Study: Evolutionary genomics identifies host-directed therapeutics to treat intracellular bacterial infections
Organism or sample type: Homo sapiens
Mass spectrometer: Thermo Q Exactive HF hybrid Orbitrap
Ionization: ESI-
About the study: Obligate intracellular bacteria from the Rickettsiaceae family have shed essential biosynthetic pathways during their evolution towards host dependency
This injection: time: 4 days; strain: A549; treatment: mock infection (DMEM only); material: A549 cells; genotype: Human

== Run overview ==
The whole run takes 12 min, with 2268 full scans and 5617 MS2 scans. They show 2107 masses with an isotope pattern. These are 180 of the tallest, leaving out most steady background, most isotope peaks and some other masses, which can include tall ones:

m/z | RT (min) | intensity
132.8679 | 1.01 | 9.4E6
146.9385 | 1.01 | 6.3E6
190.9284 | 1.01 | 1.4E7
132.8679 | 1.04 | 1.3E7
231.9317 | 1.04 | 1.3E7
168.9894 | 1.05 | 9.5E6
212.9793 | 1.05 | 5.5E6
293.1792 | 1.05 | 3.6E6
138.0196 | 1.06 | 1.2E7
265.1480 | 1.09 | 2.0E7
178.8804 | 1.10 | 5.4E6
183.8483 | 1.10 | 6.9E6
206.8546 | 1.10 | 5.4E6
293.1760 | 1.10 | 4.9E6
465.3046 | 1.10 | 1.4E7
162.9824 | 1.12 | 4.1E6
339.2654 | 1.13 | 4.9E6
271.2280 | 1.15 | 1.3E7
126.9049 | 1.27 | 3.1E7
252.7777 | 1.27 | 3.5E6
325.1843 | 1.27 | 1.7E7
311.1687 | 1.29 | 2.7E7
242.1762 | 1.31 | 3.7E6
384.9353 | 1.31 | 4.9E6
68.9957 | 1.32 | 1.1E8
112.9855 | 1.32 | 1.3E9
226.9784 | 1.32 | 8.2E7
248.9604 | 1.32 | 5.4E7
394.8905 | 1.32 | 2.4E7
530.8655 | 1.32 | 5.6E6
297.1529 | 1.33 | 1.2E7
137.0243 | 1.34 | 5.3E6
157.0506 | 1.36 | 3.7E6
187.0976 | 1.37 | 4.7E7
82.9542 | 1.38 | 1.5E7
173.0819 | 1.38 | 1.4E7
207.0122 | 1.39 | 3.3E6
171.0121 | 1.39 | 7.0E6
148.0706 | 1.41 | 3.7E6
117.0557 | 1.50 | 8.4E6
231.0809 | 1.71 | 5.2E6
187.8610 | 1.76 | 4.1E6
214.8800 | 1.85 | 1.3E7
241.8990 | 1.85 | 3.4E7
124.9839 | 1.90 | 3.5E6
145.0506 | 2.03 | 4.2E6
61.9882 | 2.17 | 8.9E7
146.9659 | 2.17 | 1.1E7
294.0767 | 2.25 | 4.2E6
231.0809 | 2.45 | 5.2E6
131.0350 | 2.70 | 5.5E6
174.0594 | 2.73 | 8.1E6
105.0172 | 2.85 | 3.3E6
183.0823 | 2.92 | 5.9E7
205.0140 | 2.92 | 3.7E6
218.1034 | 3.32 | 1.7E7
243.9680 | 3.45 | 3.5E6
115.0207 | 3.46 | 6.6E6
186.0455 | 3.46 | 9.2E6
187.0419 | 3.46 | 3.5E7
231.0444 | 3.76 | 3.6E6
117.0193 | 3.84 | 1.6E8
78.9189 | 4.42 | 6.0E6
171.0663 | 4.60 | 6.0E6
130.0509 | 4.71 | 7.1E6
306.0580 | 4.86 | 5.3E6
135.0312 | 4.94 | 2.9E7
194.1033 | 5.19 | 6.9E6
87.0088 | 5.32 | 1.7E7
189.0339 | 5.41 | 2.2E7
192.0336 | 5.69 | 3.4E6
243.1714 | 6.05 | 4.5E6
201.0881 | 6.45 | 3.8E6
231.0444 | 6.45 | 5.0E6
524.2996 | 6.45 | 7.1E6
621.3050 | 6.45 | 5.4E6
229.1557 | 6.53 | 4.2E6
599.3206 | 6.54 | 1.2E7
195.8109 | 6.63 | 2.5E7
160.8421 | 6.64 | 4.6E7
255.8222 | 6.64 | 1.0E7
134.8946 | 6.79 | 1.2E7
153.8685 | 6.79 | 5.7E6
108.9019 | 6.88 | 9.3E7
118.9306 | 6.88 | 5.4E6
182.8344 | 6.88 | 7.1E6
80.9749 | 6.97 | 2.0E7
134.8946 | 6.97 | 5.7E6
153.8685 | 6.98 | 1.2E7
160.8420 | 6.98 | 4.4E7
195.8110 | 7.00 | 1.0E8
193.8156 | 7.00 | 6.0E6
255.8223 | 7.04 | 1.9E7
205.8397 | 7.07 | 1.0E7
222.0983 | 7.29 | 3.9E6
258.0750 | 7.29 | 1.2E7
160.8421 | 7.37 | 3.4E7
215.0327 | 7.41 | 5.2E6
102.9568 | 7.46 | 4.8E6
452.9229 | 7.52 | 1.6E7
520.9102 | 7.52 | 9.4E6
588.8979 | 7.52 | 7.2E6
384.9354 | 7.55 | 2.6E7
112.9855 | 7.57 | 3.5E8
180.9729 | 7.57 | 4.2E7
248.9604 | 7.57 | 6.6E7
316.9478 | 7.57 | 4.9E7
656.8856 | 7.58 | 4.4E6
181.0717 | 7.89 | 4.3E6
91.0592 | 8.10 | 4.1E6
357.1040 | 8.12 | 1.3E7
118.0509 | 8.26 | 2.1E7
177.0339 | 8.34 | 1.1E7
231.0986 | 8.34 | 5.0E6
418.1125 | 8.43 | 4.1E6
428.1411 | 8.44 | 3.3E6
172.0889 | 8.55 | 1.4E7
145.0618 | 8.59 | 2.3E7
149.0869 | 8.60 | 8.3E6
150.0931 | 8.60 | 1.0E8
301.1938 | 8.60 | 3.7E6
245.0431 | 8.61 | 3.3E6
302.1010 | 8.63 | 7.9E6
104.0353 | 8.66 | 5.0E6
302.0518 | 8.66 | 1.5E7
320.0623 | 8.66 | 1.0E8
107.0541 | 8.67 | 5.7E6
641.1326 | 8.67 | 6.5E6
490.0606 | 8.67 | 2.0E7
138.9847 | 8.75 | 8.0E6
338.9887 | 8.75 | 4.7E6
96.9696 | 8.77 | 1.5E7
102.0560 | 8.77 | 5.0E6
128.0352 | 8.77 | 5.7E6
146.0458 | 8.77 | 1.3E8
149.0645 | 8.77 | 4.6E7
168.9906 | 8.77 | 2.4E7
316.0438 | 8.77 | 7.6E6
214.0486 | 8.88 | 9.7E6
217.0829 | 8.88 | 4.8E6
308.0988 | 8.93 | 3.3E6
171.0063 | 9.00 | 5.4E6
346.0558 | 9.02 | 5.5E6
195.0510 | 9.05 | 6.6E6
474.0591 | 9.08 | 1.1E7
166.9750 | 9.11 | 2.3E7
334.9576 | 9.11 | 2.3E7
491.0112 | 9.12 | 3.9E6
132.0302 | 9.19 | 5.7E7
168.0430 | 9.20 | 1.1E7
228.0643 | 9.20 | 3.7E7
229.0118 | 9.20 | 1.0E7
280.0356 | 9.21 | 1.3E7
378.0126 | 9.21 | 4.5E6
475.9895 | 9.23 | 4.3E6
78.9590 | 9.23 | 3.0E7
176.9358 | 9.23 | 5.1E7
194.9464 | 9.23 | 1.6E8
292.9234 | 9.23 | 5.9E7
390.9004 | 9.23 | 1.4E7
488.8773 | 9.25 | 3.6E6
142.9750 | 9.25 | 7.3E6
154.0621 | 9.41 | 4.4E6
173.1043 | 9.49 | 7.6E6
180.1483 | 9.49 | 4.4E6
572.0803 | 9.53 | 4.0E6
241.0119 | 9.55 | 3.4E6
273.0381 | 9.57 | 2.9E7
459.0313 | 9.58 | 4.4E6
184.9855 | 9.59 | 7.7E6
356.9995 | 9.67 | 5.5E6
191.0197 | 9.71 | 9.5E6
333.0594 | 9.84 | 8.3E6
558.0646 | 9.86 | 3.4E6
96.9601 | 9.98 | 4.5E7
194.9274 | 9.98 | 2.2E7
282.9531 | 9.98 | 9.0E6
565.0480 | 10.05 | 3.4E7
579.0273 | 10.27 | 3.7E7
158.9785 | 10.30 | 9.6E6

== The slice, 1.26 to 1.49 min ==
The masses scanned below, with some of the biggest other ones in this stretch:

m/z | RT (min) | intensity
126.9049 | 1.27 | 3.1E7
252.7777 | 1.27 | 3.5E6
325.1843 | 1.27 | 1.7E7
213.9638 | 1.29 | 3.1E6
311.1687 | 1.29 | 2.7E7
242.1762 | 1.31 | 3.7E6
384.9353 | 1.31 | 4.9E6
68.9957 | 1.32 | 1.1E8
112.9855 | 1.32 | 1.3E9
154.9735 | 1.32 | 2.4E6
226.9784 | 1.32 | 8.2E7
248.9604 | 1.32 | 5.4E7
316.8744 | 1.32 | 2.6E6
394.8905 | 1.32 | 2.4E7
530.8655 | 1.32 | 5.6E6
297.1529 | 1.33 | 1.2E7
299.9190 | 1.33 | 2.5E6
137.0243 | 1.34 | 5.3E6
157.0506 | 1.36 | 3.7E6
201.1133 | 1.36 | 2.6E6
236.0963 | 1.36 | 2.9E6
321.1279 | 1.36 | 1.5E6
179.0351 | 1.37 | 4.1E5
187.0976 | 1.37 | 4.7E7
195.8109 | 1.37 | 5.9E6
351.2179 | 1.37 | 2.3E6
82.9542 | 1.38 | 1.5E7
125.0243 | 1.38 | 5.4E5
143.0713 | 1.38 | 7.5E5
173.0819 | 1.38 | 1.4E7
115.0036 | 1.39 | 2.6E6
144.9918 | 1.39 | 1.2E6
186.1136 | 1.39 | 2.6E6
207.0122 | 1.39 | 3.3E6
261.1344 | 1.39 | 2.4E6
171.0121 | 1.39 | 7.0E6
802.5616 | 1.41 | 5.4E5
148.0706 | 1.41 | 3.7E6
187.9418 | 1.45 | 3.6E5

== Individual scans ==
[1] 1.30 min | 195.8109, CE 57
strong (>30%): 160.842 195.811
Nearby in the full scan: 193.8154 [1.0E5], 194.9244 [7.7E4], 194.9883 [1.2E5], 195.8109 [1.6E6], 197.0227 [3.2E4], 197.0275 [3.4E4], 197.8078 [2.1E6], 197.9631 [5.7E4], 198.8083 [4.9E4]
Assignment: Likely inorganic or metal-containing ion. A better scan would help confirm this.

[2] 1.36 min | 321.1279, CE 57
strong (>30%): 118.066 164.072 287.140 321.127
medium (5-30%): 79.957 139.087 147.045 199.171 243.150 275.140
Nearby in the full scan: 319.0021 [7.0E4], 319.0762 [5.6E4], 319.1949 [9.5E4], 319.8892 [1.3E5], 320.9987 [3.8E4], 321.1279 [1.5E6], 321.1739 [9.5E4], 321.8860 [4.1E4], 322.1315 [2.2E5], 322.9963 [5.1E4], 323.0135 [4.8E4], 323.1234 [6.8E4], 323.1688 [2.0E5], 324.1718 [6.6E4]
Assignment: C16H21N2O3S-; most likely C16H22N2O3S as [M-H]-. No structure assigned. Class: Carboxylic acids and derivatives.
Assigned peaks: 118.066 C8H8N-; 139.087 C7H11N2O-; 147.045 C9H7O2-; 164.072 C9H10NO2-; 243.150 C15H19N2O-; 275.140 C15H19N2O3-; 287.140 C16H19N2O3-; 321.127 C16H21N2O3S- (precursor)
Candidates for C16H22N2O3S [M-H]-, with the chance of each: CC(C)C1NC(C(=O)NC(Cc2ccccc2)C(=O)O)CS1 (in silico) (0.14); CCCC1NC(C(=O)NC(Cc2ccccc2)C(=O)O)CS1 (in silico) (0.03); something else (0.83)

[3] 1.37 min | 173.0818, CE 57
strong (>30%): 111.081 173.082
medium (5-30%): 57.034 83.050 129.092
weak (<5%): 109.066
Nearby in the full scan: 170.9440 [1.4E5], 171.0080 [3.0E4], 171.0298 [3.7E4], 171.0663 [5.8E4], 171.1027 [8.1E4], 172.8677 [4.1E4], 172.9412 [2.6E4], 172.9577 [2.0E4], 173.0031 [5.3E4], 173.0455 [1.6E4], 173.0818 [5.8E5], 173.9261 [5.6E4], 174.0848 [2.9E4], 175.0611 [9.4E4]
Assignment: Putatively Suberic acid (C8H14O4, [M-H]-): O=C(O)CCCCCCC(=O)O.
Assigned peaks: 57.034 C3H5O-; 83.050 C5H7O-; 109.066 C7H9O-; 111.081 C7H11O-; 129.092 C7H13O2-; 173.082 C8H13O4- (precursor)

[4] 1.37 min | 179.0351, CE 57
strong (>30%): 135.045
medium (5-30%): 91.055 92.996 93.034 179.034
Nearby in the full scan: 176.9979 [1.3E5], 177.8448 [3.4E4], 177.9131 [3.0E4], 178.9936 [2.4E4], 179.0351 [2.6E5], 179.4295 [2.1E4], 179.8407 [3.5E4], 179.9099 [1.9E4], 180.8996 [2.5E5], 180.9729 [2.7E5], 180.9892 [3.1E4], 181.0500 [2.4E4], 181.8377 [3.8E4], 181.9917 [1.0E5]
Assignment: C9H7O4-; most likely C9H8O4 as [M-H]-. No structure assigned.
Assigned peaks: 91.055 C7H7-; 93.034 C6H5O-; 135.045 C8H7O2-; 179.034 C9H7O4- (precursor)
Candidates for C9H8O4 [M-H]-, with the chance of each: Caffeic acid, O=C(O)C=Cc1ccc(O)c(O)c1 (0.14); Phenylmalonic acid, O=C(O)C(C(=O)O)c1ccccc1 (0.08); Umbellic acid, O=C(O)C=Cc1ccc(O)cc1O (0.05); 3,5-Dihydroxycinnamic acid, O=C(O)C=Cc1cc(O)cc(O)c1 (0.05); something else (0.68)

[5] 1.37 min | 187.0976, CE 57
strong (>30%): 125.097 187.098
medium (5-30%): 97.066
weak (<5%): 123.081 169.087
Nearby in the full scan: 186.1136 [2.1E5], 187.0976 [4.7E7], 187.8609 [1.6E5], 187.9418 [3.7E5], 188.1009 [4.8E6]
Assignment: Neutral formula C9H16O4 ([M-H]-); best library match Azelaic acid, SMILES C(=O)(O)CCCCCCCC(=O)O. Shorthand FA 9:1;O2.
Assigned peaks: 97.066 C6H9O-; 123.081 C8H11O-; 125.097 C8H13O-; 169.087 C9H13O3-; 187.098 C9H15O4- (precursor)

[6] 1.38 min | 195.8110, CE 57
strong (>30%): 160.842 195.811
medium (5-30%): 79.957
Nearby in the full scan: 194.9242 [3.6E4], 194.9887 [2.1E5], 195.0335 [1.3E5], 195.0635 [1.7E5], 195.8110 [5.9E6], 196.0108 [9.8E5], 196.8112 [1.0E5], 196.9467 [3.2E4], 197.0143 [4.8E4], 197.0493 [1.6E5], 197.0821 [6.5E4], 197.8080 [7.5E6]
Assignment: Likely inorganic or metal-containing ion. A better scan would help confirm this.

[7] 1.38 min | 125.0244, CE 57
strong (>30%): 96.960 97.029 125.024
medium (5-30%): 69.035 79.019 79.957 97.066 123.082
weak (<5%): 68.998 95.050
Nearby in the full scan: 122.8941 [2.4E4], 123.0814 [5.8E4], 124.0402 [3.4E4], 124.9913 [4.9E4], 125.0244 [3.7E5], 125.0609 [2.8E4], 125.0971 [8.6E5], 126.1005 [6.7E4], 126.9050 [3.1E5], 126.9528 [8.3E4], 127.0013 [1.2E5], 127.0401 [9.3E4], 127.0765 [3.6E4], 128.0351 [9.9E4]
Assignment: Ion formula C6H5O3-; adduct and structure open. The spectrum may be mixed.

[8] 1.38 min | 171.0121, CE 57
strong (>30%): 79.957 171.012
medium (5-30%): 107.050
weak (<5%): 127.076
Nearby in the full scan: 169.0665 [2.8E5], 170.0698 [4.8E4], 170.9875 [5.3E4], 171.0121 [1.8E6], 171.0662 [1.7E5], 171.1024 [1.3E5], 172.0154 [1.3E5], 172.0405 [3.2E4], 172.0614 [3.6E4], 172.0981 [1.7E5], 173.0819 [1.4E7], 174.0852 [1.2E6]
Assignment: [M-H]- of C7H8O3S, probably p-Toluenesulfonic acid, Cc1ccc(S(=O)(=O)O)cc1.
Assigned peaks: 107.050 C7H7O-; 171.012 C7H7O3S- (precursor)
Candidates for C7H8O3S [M-H]-, with the chance of each: p-Toluenesulfonic acid, Cc1ccc(S(=O)(=O)O)cc1 (0.88); 2-Methylbenzenesulfonic acid, Cc1ccccc1S(=O)(=O)O (0.05); something else (0.07)

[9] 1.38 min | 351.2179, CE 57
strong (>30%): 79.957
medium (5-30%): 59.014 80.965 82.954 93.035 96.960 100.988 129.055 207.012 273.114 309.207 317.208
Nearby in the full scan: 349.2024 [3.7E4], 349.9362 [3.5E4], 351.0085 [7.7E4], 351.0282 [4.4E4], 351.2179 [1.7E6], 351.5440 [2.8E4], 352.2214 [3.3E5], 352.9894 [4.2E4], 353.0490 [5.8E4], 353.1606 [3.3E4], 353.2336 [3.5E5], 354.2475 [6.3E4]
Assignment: Ion formula C20H31O5-; adduct and structure open. A better scan would help confirm this. Much of the strong signal is not assigned to this ion.

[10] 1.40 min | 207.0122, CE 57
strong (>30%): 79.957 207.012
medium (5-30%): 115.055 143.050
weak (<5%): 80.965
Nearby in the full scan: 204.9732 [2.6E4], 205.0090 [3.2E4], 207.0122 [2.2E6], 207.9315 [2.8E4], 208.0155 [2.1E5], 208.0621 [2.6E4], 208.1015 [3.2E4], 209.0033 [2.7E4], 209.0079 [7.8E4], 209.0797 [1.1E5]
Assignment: Ion formula C10H7O3S-; adduct and structure open.
Assigned peaks: 80.965 HO3S-; 115.055 C9H7-; 143.050 C10H7O-; 207.012 C10H7O3S- (precursor)

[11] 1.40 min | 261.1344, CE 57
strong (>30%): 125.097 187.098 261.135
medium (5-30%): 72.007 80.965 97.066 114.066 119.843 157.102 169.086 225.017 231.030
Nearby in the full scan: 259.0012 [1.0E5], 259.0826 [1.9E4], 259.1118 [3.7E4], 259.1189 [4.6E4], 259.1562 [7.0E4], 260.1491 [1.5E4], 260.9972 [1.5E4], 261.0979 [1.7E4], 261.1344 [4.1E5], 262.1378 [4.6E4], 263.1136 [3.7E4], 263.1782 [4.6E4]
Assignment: Ion formula C12H21O6-; adduct and structure open.
Assigned peaks: 97.066 C6H9O-; 125.097 C8H13O-; 169.086 C9H13O3-; 187.098 C9H15O4-; 261.135 C12H21O6- (precursor)

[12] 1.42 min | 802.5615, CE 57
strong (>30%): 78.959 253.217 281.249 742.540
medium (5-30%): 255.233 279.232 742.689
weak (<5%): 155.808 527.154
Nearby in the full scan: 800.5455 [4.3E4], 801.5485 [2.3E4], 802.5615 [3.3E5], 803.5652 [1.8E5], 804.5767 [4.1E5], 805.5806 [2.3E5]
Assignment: The fragments point to phosphatidylcholine: PC 16:1_18:1, C42H80NO8P, [M+HCOO]-.
Assigned peaks: 78.959 O3P-; 253.217 C16H29O2-; 255.233 C16H31O2-; 281.249 C18H33O2-; 742.540 C41H77NO8P-

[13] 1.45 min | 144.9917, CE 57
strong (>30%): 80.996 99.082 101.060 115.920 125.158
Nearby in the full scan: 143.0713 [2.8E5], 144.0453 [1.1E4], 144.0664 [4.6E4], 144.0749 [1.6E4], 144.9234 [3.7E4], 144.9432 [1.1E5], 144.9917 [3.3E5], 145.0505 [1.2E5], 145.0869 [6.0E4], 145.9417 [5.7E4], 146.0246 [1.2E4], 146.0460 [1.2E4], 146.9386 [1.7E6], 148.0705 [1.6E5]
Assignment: Tentative composition C3HF4O2-. Much of the strong signal is not assigned to this ion.

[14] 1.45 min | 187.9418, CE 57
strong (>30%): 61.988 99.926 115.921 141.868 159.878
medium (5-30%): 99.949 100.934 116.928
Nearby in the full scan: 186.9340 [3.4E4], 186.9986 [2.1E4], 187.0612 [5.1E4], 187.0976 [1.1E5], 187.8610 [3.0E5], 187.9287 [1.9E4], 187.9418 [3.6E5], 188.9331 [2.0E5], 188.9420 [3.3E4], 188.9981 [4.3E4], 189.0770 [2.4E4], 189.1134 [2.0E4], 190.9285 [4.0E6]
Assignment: Likely inorganic or metal-containing ion.

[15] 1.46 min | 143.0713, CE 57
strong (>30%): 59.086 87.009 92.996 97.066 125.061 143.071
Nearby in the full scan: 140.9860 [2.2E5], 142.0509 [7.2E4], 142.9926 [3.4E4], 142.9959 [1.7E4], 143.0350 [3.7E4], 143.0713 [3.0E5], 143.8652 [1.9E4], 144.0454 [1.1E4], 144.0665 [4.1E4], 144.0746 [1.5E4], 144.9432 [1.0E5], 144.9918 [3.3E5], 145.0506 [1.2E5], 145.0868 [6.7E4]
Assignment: Ion formula C7H11O3-; adduct and structure open.
Assigned peaks: 59.086 C4H11-; 87.009 C3H3O3-; 97.066 C6H9O-; 125.061 C7H9O2-; 143.071 C7H11O3- (precursor)

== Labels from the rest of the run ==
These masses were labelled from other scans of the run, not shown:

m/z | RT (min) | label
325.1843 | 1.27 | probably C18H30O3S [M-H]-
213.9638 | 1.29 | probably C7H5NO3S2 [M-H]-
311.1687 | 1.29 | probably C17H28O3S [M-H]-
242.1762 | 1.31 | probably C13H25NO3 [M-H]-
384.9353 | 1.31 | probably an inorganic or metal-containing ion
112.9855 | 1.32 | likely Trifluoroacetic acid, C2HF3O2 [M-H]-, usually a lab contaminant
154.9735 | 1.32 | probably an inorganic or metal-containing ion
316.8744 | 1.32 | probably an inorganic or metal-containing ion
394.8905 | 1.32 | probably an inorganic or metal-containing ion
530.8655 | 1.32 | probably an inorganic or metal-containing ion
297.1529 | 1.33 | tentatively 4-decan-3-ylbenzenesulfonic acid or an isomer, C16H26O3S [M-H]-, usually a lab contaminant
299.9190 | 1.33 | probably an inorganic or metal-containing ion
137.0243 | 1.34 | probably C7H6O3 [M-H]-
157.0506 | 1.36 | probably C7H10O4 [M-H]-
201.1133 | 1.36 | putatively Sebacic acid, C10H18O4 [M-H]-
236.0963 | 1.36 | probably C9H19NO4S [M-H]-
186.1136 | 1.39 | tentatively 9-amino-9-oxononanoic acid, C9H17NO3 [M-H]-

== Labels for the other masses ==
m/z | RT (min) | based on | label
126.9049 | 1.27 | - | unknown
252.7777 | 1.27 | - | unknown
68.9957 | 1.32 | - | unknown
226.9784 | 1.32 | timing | probably [2M-H]- of the molecule that gives 112.9855 (likely Trifluoroacetic acid), usually a lab contaminant
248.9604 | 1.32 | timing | probably [2M+Na-2H]- of the molecule that gives 112.9855 (likely Trifluoroacetic acid), usually a lab contaminant
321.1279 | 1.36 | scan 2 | probably C16H22N2O3S [M-H]-
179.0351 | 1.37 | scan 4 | probably C9H8O4 [M-H]-
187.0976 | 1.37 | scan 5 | putatively Azelaic acid, C9H16O4 [M-H]-
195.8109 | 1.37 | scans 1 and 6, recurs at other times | probably an inorganic or metal-containing ion (perhaps background, or a peak's tail)
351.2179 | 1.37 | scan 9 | probably C20H31O5- (the spectrum may be mixed)
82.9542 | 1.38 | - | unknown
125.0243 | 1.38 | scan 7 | probably C6H5O3- (the spectrum may be mixed)
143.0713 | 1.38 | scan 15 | C7H11O3-
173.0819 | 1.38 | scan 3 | putatively Suberic acid, C8H14O4 [M-H]-
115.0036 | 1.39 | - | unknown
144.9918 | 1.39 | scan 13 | tentatively C3HF4O2- (the spectrum may be mixed)
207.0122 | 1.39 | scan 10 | C10H7O3S-
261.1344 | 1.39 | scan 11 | C12H21O6-
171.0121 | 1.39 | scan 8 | likely p-Toluenesulfonic acid, C7H8O3S [M-H]-, usually a lab contaminant
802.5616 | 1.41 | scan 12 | PC 16:1_18:1, C42H80NO8P [M+HCOO]-
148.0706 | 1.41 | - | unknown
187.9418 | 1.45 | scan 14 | probably an inorganic or metal-containing ion

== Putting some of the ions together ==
- At 1.32 min, 3 masses probably come from one molecule, likely Trifluoroacetic acid (C2HF3O2), usually a lab contaminant: 112.9855 [M-H]-, 226.9784 [2M-H]- and 248.9604 [2M+Na-2H]-.